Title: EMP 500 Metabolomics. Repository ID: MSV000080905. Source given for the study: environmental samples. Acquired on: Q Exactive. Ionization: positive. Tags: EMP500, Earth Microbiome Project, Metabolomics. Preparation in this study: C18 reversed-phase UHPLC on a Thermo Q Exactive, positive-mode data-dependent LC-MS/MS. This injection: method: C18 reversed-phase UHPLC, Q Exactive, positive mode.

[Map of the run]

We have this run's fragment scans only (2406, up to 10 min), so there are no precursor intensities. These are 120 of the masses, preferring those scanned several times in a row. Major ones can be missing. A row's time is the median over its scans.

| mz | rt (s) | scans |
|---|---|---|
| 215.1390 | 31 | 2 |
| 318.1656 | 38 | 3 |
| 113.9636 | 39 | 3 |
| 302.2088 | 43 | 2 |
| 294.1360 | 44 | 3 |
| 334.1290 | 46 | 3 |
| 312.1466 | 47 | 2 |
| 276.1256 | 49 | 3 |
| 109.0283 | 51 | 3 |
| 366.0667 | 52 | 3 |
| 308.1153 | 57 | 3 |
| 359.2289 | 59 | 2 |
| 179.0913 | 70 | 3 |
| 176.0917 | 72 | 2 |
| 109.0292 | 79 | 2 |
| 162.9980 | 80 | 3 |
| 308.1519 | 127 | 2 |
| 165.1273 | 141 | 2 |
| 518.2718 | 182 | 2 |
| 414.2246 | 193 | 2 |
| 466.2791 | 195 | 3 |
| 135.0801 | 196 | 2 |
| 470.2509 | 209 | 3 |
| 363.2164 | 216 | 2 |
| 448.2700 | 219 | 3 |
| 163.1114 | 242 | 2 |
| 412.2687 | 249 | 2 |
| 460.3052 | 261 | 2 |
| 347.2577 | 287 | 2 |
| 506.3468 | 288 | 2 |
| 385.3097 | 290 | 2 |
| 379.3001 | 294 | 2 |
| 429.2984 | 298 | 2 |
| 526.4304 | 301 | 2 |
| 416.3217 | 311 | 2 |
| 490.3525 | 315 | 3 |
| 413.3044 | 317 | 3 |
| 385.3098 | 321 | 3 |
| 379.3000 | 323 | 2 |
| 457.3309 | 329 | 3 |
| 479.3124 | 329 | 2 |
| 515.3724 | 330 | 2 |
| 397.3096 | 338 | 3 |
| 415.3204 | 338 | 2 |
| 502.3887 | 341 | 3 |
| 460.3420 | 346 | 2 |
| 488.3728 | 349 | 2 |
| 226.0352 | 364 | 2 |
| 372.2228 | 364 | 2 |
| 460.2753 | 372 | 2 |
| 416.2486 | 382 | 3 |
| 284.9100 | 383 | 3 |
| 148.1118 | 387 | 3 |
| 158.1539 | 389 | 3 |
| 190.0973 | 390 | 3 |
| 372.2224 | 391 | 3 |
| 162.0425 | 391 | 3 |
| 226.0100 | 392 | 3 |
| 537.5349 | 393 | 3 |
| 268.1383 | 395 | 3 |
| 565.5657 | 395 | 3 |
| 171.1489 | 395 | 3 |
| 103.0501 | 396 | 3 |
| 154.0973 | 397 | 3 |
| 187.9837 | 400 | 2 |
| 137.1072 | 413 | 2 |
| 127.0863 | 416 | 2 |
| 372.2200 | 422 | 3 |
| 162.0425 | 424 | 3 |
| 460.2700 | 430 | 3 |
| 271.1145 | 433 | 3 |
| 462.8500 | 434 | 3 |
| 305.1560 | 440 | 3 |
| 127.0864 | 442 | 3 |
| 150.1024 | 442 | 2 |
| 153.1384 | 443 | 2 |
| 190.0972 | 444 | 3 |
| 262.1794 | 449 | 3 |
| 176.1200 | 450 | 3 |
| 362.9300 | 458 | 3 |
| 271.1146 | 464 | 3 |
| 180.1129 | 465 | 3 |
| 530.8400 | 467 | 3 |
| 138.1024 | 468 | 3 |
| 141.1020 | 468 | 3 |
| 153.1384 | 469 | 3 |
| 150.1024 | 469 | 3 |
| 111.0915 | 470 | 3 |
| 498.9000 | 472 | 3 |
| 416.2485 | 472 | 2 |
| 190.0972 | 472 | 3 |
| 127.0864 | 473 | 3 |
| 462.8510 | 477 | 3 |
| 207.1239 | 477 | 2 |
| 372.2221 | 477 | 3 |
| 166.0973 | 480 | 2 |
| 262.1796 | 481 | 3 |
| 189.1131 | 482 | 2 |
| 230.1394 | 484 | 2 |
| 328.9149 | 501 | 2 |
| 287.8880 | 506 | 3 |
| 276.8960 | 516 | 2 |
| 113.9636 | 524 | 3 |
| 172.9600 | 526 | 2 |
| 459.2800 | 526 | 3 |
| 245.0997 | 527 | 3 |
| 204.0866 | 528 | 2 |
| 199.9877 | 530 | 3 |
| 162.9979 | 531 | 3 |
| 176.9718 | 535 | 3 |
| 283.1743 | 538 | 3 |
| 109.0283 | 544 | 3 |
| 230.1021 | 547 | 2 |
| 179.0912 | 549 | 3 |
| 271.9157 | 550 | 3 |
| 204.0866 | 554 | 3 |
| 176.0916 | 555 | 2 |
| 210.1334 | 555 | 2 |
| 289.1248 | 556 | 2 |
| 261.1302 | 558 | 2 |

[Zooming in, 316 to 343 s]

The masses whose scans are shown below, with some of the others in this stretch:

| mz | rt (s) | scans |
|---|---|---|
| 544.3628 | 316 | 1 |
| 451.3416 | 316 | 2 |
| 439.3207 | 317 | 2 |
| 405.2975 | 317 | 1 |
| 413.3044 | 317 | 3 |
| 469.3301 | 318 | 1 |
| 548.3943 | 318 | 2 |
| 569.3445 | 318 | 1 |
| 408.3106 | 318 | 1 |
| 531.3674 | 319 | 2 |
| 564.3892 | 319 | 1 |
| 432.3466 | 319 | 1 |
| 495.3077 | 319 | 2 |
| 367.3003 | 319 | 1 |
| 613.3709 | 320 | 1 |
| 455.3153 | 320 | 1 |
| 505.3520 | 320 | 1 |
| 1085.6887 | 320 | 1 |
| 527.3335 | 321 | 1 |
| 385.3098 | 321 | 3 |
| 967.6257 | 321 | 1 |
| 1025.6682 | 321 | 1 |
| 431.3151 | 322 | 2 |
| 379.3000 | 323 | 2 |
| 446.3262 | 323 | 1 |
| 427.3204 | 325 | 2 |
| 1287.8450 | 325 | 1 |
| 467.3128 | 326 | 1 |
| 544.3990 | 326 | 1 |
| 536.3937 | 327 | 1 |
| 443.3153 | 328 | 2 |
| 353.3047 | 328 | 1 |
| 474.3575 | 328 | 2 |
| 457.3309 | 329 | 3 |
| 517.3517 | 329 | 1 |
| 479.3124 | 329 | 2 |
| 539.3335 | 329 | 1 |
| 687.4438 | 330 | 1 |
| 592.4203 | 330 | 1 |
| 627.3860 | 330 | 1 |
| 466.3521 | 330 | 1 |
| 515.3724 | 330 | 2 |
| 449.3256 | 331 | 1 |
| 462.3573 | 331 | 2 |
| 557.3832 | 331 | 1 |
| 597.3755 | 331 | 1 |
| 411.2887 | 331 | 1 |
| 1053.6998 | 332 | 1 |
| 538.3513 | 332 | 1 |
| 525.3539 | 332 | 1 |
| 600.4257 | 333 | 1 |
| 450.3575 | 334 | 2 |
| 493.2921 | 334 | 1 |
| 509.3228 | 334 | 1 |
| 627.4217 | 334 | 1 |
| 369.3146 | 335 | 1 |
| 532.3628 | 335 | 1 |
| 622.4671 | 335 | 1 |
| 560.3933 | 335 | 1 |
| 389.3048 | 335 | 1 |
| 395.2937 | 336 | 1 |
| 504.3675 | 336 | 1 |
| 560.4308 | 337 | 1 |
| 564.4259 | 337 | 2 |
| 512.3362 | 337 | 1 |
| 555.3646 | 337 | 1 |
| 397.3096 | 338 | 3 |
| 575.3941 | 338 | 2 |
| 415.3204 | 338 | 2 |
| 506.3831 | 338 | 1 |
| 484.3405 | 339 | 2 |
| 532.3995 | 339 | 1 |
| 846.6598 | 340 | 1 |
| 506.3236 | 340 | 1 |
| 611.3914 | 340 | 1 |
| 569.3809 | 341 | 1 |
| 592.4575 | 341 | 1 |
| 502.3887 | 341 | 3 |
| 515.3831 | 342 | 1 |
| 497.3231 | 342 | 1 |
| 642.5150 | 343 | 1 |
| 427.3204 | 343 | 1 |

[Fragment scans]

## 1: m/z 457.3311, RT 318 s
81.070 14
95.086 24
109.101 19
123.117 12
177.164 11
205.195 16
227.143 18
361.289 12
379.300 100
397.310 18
Composition C29H45O4+; not identified further. Class: Prenol lipids.
Chance of each structure for C29H44O4 [M+H]+: CCC1(C)CCCC2(C)C1CCC1(C)C2CC(OC(C)=O)C23CC(O)C2C(C(C)=O)=CCC13 (0.10); something else (0.90)
Fragment ions: 81.070 = C6H9+; 95.086 = C7H11+; 109.101 = C8H13+; 123.117 = C9H15+; 177.164 = C13H21+; 205.195 = C15H25+; 227.143 = C16H19O+; 361.289 = C27H37+; 379.300 = C27H39O+ (loss of C2H6O3); 397.310 = C27H41O2+ (loss of C2H4O2)

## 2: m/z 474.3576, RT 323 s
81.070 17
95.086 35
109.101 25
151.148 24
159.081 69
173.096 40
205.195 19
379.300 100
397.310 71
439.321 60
Composition C29H48NO4+; not identified further.
Fragment ions: 81.070 = C6H9+; 95.086 = C7H11+; 109.101 = C8H13+; 151.148 = C11H19+; 159.081 = C11H11O+; 173.096 = C12H13O+; 205.195 = C15H25+; 379.300 = C27H39O+; 397.310 = C27H41O2+ (loss of C2H7NO2); 439.321 = C29H43O3+ (loss of H2O + NH3)

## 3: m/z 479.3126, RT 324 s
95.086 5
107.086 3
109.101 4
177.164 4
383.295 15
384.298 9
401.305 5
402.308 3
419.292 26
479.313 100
C29H44NaO4+; most likely C29H44O4 as [M+Na]+. No structure assigned.
Fragment ions: 95.086 = C7H11+; 107.086 = C8H11+; 109.101 = C8H13+; 177.164 = C13H21+; 383.295 = C26H39O2+ (loss of C3H5NaO2); 384.298 = C24H41NaO2+•; 401.305 = C26H41O3+ (loss of C3H3NaO); 419.292 = C27H40NaO2+ (loss of C2H4O2); 479.313 = precursor

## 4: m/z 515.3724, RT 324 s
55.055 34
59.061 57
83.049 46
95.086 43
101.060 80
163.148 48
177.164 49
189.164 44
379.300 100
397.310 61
Composition C32H51O5+; not identified further.
Fragment ions: 55.055 = C4H7+; 83.049 = C5H7O+; 95.086 = C7H11+; 101.060 = C5H9O2+; 163.148 = C12H19+; 177.164 = C13H21+; 189.164 = C14H21+; 379.300 = C27H39O+ (loss of C5H12O4); 397.310 = C27H41O2+ (loss of C5H10O3)

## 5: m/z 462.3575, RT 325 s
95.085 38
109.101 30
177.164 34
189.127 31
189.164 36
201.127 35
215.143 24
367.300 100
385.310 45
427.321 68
C28H48NO4+; most likely C28H44O4 as [M+NH4]+. No structure assigned.
Fragment ions: 95.085 = C7H11+; 109.101 = C8H13+; 177.164 = C13H21+; 189.127 = C13H17O+; 189.164 = C14H21+; 201.127 = C14H17O+; 215.143 = C15H19O+; 367.300 = C26H39O+; 385.310 = C26H41O2+ (loss of C2H7NO2); 427.321 = C28H43O3+ (loss of H2O + NH3)

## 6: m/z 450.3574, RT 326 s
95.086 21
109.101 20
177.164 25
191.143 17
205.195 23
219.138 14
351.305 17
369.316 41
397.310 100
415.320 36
Tentative composition C27H48NO4+.
Fragment ions: 95.086 = C7H11+; 109.101 = C8H13+; 177.164 = C13H21+; 191.143 = C13H19O+; 205.195 = C15H25+; 219.138 = C14H19O2+; 351.305 = C26H39+; 369.316 = C26H41O+; 397.310 = C27H41O2+ (loss of 2 H2O + NH3); 415.320 = C27H43O3+ (loss of H2O + NH3)

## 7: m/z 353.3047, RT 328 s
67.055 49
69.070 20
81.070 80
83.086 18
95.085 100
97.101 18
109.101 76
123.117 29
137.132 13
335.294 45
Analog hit: FA 18:2;O | [M+H]+ | delta +56.0626 | +C4H8. 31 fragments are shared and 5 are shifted. Formula C22H40O3, [M+H]+. Likely change: C4H8 more (longer chain). The link is tentative.
Fragment ions: 67.055 = C5H7+; 69.070 = C5H9+; 81.070 = C6H9+; 83.086 = C6H11+; 95.085 = C7H11+; 97.101 = C7H13+; 109.101 = C8H13+; 123.117 = C9H15+; 137.132 = C10H17+; 335.294 = C22H39O2+ (loss of H2O)

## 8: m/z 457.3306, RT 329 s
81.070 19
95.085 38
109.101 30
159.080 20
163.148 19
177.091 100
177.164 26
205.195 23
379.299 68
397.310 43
Appears at about the same time as scan 3, and the two masses fit one molecule, C29H44O4, as [M+Na]+ there and [M+H]+ here. So this ion is probably C29H45O4+.
Chance of each structure for C29H44O4 [M+H]+: CCC1(C)CCCC2(C)C1CCC1(C)C2CC(OC(C)=O)C23CC(O)C2C(C(C)=O)=CCC13 (0.10); something else (0.90)
Fragment ions: 81.070 = C6H9+; 95.085 = C7H11+; 109.101 = C8H13+; 159.080 = C11H11O+; 163.148 = C12H19+; 177.091 = C11H13O2+; 177.164 = C13H21+; 205.195 = C15H25+; 379.299 = C27H39O+ (loss of C2H6O3); 397.310 = C27H41O2+ (loss of C2H4O2)

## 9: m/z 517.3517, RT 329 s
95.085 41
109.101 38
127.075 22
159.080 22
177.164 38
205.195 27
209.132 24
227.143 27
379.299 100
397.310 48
C31H49O6+; most likely C31H48O6 as [M+H]+. No structure assigned. Class: Prenol lipids.
Fragment ions: 95.085 = C7H11+; 109.101 = C8H13+; 127.075 = C7H11O2+; 159.080 = C11H11O+; 177.164 = C13H21+; 205.195 = C15H25+; 209.132 = C16H17+; 227.143 = C16H19O+; 379.299 = C27H39O+ (loss of C4H10O5); 397.310 = C27H41O2+ (loss of C4H8O4)

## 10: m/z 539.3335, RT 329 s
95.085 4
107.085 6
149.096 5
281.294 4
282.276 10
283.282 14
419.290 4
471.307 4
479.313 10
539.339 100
Appears at about the same time as scan 9, and together they fit one molecule, C31H48O6, as [M+H]+ there and [M+Na]+ here. From this scan alone: Neutral losses: C2H4O2 to 479.313. By mass alone: 149.096 C10H13O+, 107.085 C8H11+, 95.085 C7H11+.

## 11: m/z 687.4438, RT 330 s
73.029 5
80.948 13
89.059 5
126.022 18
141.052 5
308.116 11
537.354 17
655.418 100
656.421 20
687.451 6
Neutral losses: CH4O to 655.418. By mass alone: 89.059 C4H9O2+.

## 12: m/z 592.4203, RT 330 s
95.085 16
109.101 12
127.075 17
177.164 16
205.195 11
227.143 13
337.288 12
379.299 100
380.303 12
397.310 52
Composition C34H58NO7+; not identified further. Another ion of the same compound would help confirm this.
Fragment ions: 95.085 = C7H11+; 109.101 = C8H13+; 127.075 = C7H11O2+; 177.164 = C13H21+; 205.195 = C15H25+; 227.143 = C16H19O+; 337.288 = C25H37+; 397.310 = C27H41O2+ (loss of C7H17NO5)

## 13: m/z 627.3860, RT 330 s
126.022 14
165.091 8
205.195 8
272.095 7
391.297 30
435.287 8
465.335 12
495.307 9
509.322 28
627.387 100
C35H56NaO8+; most likely C35H56O8 as [M+Na]+. No structure assigned.
Fragment ions: 165.091 = C10H13O2+; 205.195 = C15H25+; 391.297 = C26H40NaO+; 435.287 = C27H40NaO3+ (loss of C8H16O5); 465.335 = C29H46NaO3+ (loss of C6H10O5); 495.307 = C29H44NaO5+ (loss of C6H12O3); 509.322 = C30H46NaO5+ (loss of C5H10O3); 627.387 = precursor

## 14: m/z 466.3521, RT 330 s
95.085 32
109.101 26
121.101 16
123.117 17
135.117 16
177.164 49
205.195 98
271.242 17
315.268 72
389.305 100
Composition C27H48NO5+; not identified further. Class: Prenol lipids.
Fragment ions: 95.085 = C7H11+; 109.101 = C8H13+; 121.101 = C9H13+; 123.117 = C9H15+; 135.117 = C10H15+; 177.164 = C13H21+; 205.195 = C15H25+; 271.242 = C20H31+ (loss of C7H17NO5); 315.268 = C22H35O+ (loss of C5H13NO4); 389.305 = C25H41O3+ (loss of C2H7NO2)

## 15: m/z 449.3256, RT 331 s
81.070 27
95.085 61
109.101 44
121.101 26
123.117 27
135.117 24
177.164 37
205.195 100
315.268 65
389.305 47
Composition C27H45O5+; not identified further.
Fragment ions: 81.070 = C6H9+; 95.085 = C7H11+; 109.101 = C8H13+; 121.101 = C9H13+; 123.117 = C9H15+; 135.117 = C10H15+; 177.164 = C13H21+; 205.195 = C15H25+; 315.268 = C22H35O+ (loss of C5H10O4); 389.305 = C25H41O3+ (loss of C2H4O2)

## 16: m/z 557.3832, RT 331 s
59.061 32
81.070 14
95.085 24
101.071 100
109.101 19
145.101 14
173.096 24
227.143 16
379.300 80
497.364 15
Tentative composition C34H53O6+.
Fragment ions: 81.070 = C6H9+; 95.085 = C7H11+; 109.101 = C8H13+; 145.101 = C11H13+; 173.096 = C12H13O+; 227.143 = C16H19O+; 379.300 = C27H39O+ (loss of C7H14O5); 497.364 = C32H49O4+ (loss of C2H4O2)

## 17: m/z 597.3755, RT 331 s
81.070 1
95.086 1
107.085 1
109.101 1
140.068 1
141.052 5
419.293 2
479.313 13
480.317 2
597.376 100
C34H54NaO7+; most likely C34H54O7 as [M+Na]+. No structure assigned.
Chance of each structure for C34H54O7 [M+Na]+: CCC(O)CC(=O)OC1CC2C3(C)CCC4C(C)(CC)CCCC4(C)C3CC(OC(C)=O)C2(C)C(C=O)C1C(C)=O (0.17); CCOC1CC2C3(C)CCC4C(C)(CC)CCCC4(C)C3CC(OC(=O)CC(O)CC)C2(C)C2=C1C(C)(O)OC2=O (0.06); something else (0.77)
Fragment ions: 81.070 = C6H9+; 95.086 = C7H11+; 107.085 = C8H11+; 109.101 = C8H13+; 141.052 = C5H10NaO3+; 419.293 = C27H40NaO2+ (loss of C7H14O5); 479.313 = C29H44NaO4+ (loss of C5H10O3); 597.376 = precursor

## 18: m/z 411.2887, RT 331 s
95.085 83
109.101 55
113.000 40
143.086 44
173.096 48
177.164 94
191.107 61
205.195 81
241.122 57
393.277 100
Composition C27H39O3+; not identified further.
Fragment ions: 95.085 = C7H11+; 109.101 = C8H13+; 143.086 = C11H11+; 173.096 = C12H13O+; 177.164 = C13H21+; 191.107 = C12H15O2+; 205.195 = C15H25+; 241.122 = C16H17O2+ (loss of C11H22O); 393.277 = C27H37O2+ (loss of H2O)

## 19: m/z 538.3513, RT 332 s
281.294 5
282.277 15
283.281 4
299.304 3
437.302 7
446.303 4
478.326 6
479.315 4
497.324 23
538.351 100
Unassigned.

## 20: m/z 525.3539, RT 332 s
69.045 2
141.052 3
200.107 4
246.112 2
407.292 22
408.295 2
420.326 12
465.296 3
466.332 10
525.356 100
Tentative composition C31H50NaO5+.

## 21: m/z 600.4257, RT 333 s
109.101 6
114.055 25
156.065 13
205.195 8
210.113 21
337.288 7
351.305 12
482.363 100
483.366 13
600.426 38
Composition C36H58NO6+; not identified further.
Fragment ions: 109.101 = C8H13+; 114.055 = C5H8NO2+; 156.065 = C7H10NO3+; 205.195 = C15H25+; 210.113 = C11H16NO3+; 337.288 = C25H37+; 351.305 = C26H39+; 482.363 = C31H48NO3+ (loss of C5H10O3); 600.426 = precursor

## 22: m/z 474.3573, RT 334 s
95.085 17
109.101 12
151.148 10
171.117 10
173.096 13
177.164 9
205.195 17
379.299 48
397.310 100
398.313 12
Elutes with scan 3, and the two masses fit one molecule, C29H44O4, as [M+Na]+ there and [M+NH4]+ here. So this ion is probably C29H48NO4+.
Chance of each structure for C29H44O4 [M+NH4]+: CCC1(C)CCCC2(C)C1CCC1(C)C2CC(OC(C)=O)C23CC(O)C2C(C(C)=O)=CCC13 (0.11); something else (0.89)
Fragment ions: 95.085 = C7H11+; 109.101 = C8H13+; 151.148 = C11H19+; 171.117 = C13H15+; 173.096 = C12H13O+; 177.164 = C13H21+; 205.195 = C15H25+; 379.299 = C27H39O+; 397.310 = C27H41O2+ (loss of C2H7NO2)

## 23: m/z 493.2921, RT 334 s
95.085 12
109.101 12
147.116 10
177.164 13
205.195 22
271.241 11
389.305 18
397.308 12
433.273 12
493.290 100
Tentative composition C29H42NaO5+.
Fragment ions: 95.085 = C7H11+; 109.101 = C8H13+; 147.116 = C11H15+; 177.164 = C13H21+; 205.195 = C15H25+; 389.305 = C25H41O3+ (loss of C4HNaO2); 493.290 = precursor

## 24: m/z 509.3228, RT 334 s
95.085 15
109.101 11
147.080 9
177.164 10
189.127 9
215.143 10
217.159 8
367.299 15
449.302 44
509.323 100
C30H46NaO5+; most likely C30H46O5 as [M+Na]+. No structure assigned.
Fragment ions: 95.085 = C7H11+; 109.101 = C8H13+; 147.080 = C10H11O+; 177.164 = C13H21+; 189.127 = C13H17O+; 215.143 = C15H19O+; 217.159 = C15H21O+; 367.299 = C26H39O+ (loss of C4H7NaO4); 449.302 = C28H42NaO3+ (loss of C2H4O2); 509.323 = precursor

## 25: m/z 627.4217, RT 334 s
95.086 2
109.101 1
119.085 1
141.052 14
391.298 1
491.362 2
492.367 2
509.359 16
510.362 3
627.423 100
C36H60NaO7+; most likely C36H60O7 as [M+Na]+. No structure assigned.
Fragment ions: 95.086 = C7H11+; 109.101 = C8H13+; 119.085 = C9H11+; 141.052 = C5H10NaO3+; 391.298 = C26H40NaO+; 509.359 = C31H50NaO4+ (loss of C5H10O3); 627.423 = precursor

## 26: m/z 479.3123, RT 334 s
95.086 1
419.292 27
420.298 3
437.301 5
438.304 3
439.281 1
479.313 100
C29H44NaO4+; most likely C29H44O4 as [M+Na]+. No structure assigned. Class: Steroids and steroid derivatives.
Chance of each structure for C29H44O4 [M+Na]+: CC(=O)OC1CCC2(C)C(=CCC3C2CCC2(C)C3CC(=O)C2C(C)C(=O)CCC(C)C)C1 (0.05); Diosgenin acetate, CC(=O)OC1CCC2(C)C(=CCC3C2CCC2(C)C3CC3OC4(CCC(C)CO4)C(C)C32)C1 (0.04); CC(=O)OC1CC2C(CCC3=CC(=O)CCC32C)C2CCC(C(C)CCC(=O)C(C)C)C12C (0.03); something else (0.88)
Fragment ions: 419.292 = C27H40NaO2+ (loss of C2H4O2); 437.301 = C27H42NaO3+ (loss of C2H2O); 439.281 = C26H40NaO4+ (loss of C3H4); 479.313 = precursor

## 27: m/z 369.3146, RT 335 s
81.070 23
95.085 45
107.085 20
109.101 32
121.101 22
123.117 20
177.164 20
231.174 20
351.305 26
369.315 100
Composition C26H41O+; not identified further.
Fragment ions: 81.070 = C6H9+; 95.085 = C7H11+; 107.085 = C8H11+; 109.101 = C8H13+; 121.101 = C9H13+; 123.117 = C9H15+; 177.164 = C13H21+ (loss of C13H20O); 231.174 = C16H23O+ (loss of C10H18); 351.305 = C26H39+ (loss of H2O); 369.315 = precursor

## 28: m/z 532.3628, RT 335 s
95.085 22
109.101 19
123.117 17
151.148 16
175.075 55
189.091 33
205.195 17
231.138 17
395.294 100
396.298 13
C31H50NO6+; most likely C31H46O6 as [M+NH4]+. No structure assigned.
Fragment ions: 95.085 = C7H11+; 109.101 = C8H13+; 123.117 = C9H15+; 151.148 = C11H19+; 175.075 = C11H11O2+; 189.091 = C12H13O2+; 205.195 = C15H25+; 231.138 = C15H19O2+; 395.294 = C27H39O2+ (loss of C4H11NO4)

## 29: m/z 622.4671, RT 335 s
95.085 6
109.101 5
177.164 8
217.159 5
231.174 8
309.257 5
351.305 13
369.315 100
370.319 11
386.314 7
Appears at about the same time as scan 25, and together they fit one molecule, C36H60O7, as [M+Na]+ there and [M+NH4]+ here. That would make the ion C36H64NO7+.
Fragment ions: 95.085 = C7H11+; 109.101 = C8H13+; 177.164 = C13H21+; 217.159 = C15H21O+; 231.174 = C16H23O+; 309.257 = C23H33+; 369.315 = C26H41O+

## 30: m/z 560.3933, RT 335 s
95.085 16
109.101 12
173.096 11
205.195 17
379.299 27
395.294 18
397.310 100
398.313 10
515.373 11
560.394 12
C33H54NO6+; most likely C33H50O6 as [M+NH4]+. No structure assigned.
Fragment ions: 95.085 = C7H11+; 109.101 = C8H13+; 173.096 = C12H13O+; 205.195 = C15H25+; 379.299 = C27H39O+ (loss of C6H15NO5); 395.294 = C27H39O2+ (loss of C6H15NO4); 397.310 = C27H41O2+ (loss of C6H13NO4); 515.373 = C32H51O5+ (loss of CH3NO); 560.394 = precursor

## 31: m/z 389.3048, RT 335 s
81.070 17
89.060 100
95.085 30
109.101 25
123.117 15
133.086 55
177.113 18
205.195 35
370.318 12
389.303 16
Tentative composition C25H41O3+.
Fragment ions: 81.070 = C6H9+; 95.085 = C7H11+; 109.101 = C8H13+; 123.117 = C9H15+; 205.195 = C15H25+ (loss of C10H16O3); 389.303 = precursor

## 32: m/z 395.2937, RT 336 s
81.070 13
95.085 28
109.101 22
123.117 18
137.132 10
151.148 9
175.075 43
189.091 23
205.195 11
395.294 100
Composition C27H39O2+; not identified further.
Fragment ions: 81.070 = C6H9+; 95.085 = C7H11+; 109.101 = C8H13+; 123.117 = C9H15+; 137.132 = C10H17+; 151.148 = C11H19+; 175.075 = C11H11O2+; 189.091 = C12H13O2+; 205.195 = C15H25+ (loss of C12H14O2); 395.294 = precursor

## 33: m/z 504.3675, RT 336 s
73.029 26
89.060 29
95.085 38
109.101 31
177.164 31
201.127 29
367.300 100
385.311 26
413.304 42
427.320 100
Elutes with scan 24, and together they fit one molecule, C30H46O5, as [M+Na]+ there and [M+NH4]+ here. So this ion is probably C30H50NO5+.
Fragment ions: 73.029 = C3H5O2+; 95.085 = C7H11+; 109.101 = C8H13+; 177.164 = C13H21+; 201.127 = C14H17O+; 367.300 = C26H39O+ (loss of C4H11NO4); 385.311 = C26H41O2+ (loss of C4H9NO3); 413.304 = C27H41O3+ (loss of C3H9NO2); 427.320 = C28H43O3+ (loss of C2H7NO2)

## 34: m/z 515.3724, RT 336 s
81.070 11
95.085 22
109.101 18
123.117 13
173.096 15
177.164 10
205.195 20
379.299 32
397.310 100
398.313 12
C32H51O5+; most likely C32H50O5 as [M+H]+. No structure assigned.
Fragment ions: 81.070 = C6H9+; 95.085 = C7H11+; 109.101 = C8H13+; 123.117 = C9H15+; 173.096 = C12H13O+; 177.164 = C13H21+; 205.195 = C15H25+; 379.299 = C27H39O+ (loss of C5H12O4); 397.310 = C27H41O2+ (loss of C5H10O3)

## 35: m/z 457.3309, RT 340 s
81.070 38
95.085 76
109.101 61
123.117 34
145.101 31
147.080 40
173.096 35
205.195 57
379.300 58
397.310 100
This mass peaks at the same time as that of scan 3, and together they fit one molecule, C29H44O4, as [M+Na]+ there and [M+H]+ here. The ion is then C29H45O4+.
Chance of each structure for C29H44O4 [M+H]+: CCC1(C)CCCC2(C)C1CCC1(C)C2CC(OC(C)=O)C23CC(O)C2C(C(C)=O)=CCC13 (0.10); something else (0.90)
Fragment ions: 81.070 = C6H9+; 95.085 = C7H11+; 109.101 = C8H13+; 123.117 = C9H15+; 145.101 = C11H13+; 147.080 = C10H11O+; 173.096 = C12H13O+; 205.195 = C15H25+; 379.300 = C27H39O+ (loss of C2H6O3); 397.310 = C27H41O2+ (loss of C2H4O2)

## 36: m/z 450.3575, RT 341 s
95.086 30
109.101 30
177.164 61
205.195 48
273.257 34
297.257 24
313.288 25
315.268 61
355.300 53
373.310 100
C27H48NO4+; most likely C27H44O4 as [M+NH4]+. No structure assigned.
Fragment ions: 95.086 = C7H11+; 109.101 = C8H13+; 177.164 = C13H21+; 205.195 = C15H25+; 273.257 = C20H33+ (loss of C7H15NO4); 313.288 = C23H37+ (loss of C4H11NO4); 315.268 = C22H35O+ (loss of C5H13NO3); 355.300 = C25H39O+; 373.310 = C25H41O2+ (loss of C2H7NO2)

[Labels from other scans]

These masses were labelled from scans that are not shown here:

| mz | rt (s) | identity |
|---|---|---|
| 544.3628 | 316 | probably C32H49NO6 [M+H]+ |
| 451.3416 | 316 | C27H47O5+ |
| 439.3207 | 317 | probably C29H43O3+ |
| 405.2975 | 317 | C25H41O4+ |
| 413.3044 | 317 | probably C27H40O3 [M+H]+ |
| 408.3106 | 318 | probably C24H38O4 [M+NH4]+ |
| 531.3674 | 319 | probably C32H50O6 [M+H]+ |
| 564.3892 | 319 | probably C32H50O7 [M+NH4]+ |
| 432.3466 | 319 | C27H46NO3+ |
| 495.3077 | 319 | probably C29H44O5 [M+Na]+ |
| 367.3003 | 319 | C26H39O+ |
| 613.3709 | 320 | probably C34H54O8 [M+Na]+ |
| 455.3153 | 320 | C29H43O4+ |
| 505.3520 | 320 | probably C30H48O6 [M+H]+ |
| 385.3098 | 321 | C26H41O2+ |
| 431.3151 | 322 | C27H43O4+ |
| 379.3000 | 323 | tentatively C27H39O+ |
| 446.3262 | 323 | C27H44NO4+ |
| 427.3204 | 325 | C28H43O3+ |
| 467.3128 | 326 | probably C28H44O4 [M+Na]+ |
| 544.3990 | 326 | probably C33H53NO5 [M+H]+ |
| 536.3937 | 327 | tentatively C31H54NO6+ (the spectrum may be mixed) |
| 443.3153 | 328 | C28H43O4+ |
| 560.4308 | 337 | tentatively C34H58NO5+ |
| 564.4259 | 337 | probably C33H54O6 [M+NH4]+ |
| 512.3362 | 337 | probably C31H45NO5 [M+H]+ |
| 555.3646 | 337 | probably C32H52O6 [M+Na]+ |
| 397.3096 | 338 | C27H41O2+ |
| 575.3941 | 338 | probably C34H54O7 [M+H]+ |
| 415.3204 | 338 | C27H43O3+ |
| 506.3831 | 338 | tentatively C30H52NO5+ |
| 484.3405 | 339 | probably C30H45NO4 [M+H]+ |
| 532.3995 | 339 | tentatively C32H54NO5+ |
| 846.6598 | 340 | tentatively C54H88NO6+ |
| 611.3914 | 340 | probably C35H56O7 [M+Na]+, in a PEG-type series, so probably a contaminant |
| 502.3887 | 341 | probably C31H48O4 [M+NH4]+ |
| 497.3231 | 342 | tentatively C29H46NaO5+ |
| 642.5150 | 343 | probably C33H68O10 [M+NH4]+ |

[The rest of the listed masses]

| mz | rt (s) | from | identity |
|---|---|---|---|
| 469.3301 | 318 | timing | probably [M+H-2H2O]+ of the molecule that gives 505.3520 (C30H48O6) |
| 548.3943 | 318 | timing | probably [M+NH4]+ of the molecule that gives 531.3674 (C32H50O6) |
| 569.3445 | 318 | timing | probably [M+Na]+ of the molecule that gives 564.3892 (C32H50O7) |
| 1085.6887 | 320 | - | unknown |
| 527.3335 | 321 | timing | probably [M+Na]+ of the molecule that gives 505.3520 (C30H48O6) |
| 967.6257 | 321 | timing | probably [2M+Na]+ of the molecule that gives 495.3077 (C29H44O5) |
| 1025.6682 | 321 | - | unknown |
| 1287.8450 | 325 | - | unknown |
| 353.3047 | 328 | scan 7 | probably C22H40O3 [M+H]+ |
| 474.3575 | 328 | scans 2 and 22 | probably C29H44O4 [M+NH4]+ |
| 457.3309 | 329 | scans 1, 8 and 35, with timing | probably [M+H]+ of the molecule that gives 474.3575 (C29H44O4) |
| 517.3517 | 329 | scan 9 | probably C31H48O6 [M+H]+ |
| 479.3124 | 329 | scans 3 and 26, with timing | probably [M+Na]+ of the molecule that gives 474.3575 (C29H44O4) |
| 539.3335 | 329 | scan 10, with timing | probably [M+Na]+ of the molecule that gives 517.3517 (C31H48O6) |
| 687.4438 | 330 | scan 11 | unknown |
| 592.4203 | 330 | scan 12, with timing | probably [M+NH4]+ of the molecule that gives 597.3755 (C34H54O7) |
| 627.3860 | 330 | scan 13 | probably C35H56O8 [M+Na]+ |
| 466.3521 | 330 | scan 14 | C27H48NO5+ |
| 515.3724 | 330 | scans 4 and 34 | probably C32H50O5 [M+H]+ |
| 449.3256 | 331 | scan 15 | C27H45O5+ |
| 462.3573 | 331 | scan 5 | probably C28H44O4 [M+NH4]+ |
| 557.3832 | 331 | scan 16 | tentatively C34H53O6+ |
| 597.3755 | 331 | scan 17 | probably C34H54O7 [M+Na]+ |
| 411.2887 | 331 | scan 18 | C27H39O3+ |
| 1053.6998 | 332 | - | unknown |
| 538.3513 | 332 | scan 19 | unknown |
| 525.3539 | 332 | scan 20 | tentatively C31H50NaO5+ |
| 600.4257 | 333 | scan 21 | C36H58NO6+ |
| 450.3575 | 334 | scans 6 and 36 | probably C27H44O4 [M+NH4]+ |
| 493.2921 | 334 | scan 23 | tentatively C29H42NaO5+ |
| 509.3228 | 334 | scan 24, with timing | probably [M+Na]+ of the molecule that gives 504.3675 (C30H46O5) |
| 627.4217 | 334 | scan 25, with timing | probably [M+Na]+ of the molecule that gives 622.4671 (C36H60O7) |
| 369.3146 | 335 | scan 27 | C26H41O+ |
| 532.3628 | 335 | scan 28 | probably C31H46O6 [M+NH4]+ |
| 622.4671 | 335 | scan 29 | probably C36H60O7 [M+NH4]+ |
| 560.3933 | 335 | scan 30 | probably C33H50O6 [M+NH4]+ |
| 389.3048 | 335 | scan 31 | tentatively C25H41O3+ |
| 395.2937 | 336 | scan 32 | C27H39O2+ |
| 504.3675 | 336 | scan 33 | probably C30H46O5 [M+NH4]+ |
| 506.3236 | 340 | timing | probably [M+Na]+ of the molecule that gives 484.3405 (C30H45NO4) |
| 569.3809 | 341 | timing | probably [M+Na]+ of the molecule that gives 564.4259 (C33H54O6) |
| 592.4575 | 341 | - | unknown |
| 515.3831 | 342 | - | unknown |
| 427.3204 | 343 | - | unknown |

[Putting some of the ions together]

- At 319 s, 2 masses probably come from one molecule, C32H50O6: 531.3674 [M+H]+ and 548.3943 [M+NH4]+.
- At 319 s, 2 masses probably come from one molecule, C32H50O7: 564.3892 [M+NH4]+ and 569.3445 [M+Na]+.
- At 319 s, 2 masses probably come from one molecule, C29H44O5: 495.3077 [M+Na]+ and 967.6257 [2M+Na]+.
- At 320 s, 3 masses probably come from one molecule, C30H48O6: 505.3520 [M+H]+, 527.3335 [M+Na]+ and 469.3301 [M+H-2H2O]+.
- At 328 s, 3 masses probably come from one molecule, C29H44O4: 474.3575 [M+NH4]+, 457.3309 [M+H]+ and 479.3124 [M+Na]+.
- At 329 s, 2 masses probably come from one molecule, C31H48O6: 517.3517 [M+H]+ and 539.3335 [M+Na]+.
- At 331 s, 2 masses probably come from one molecule, C34H54O7: 597.3755 [M+Na]+ and 592.4203 [M+NH4]+.
- At 335 s, 2 masses probably come from one molecule, C36H60O7: 622.4671 [M+NH4]+ and 627.4217 [M+Na]+.
- At 336 s, 2 masses probably come from one molecule, C30H46O5: 504.3675 [M+NH4]+ and 509.3228 [M+Na]+.
- At 337 s, 2 masses probably come from one molecule, C33H54O6: 564.4259 [M+NH4]+ and 569.3809 [M+Na]+.
- At 339 s, 2 masses probably come from one molecule, C30H45NO4: 484.3405 [M+H]+ and 506.3236 [M+Na]+.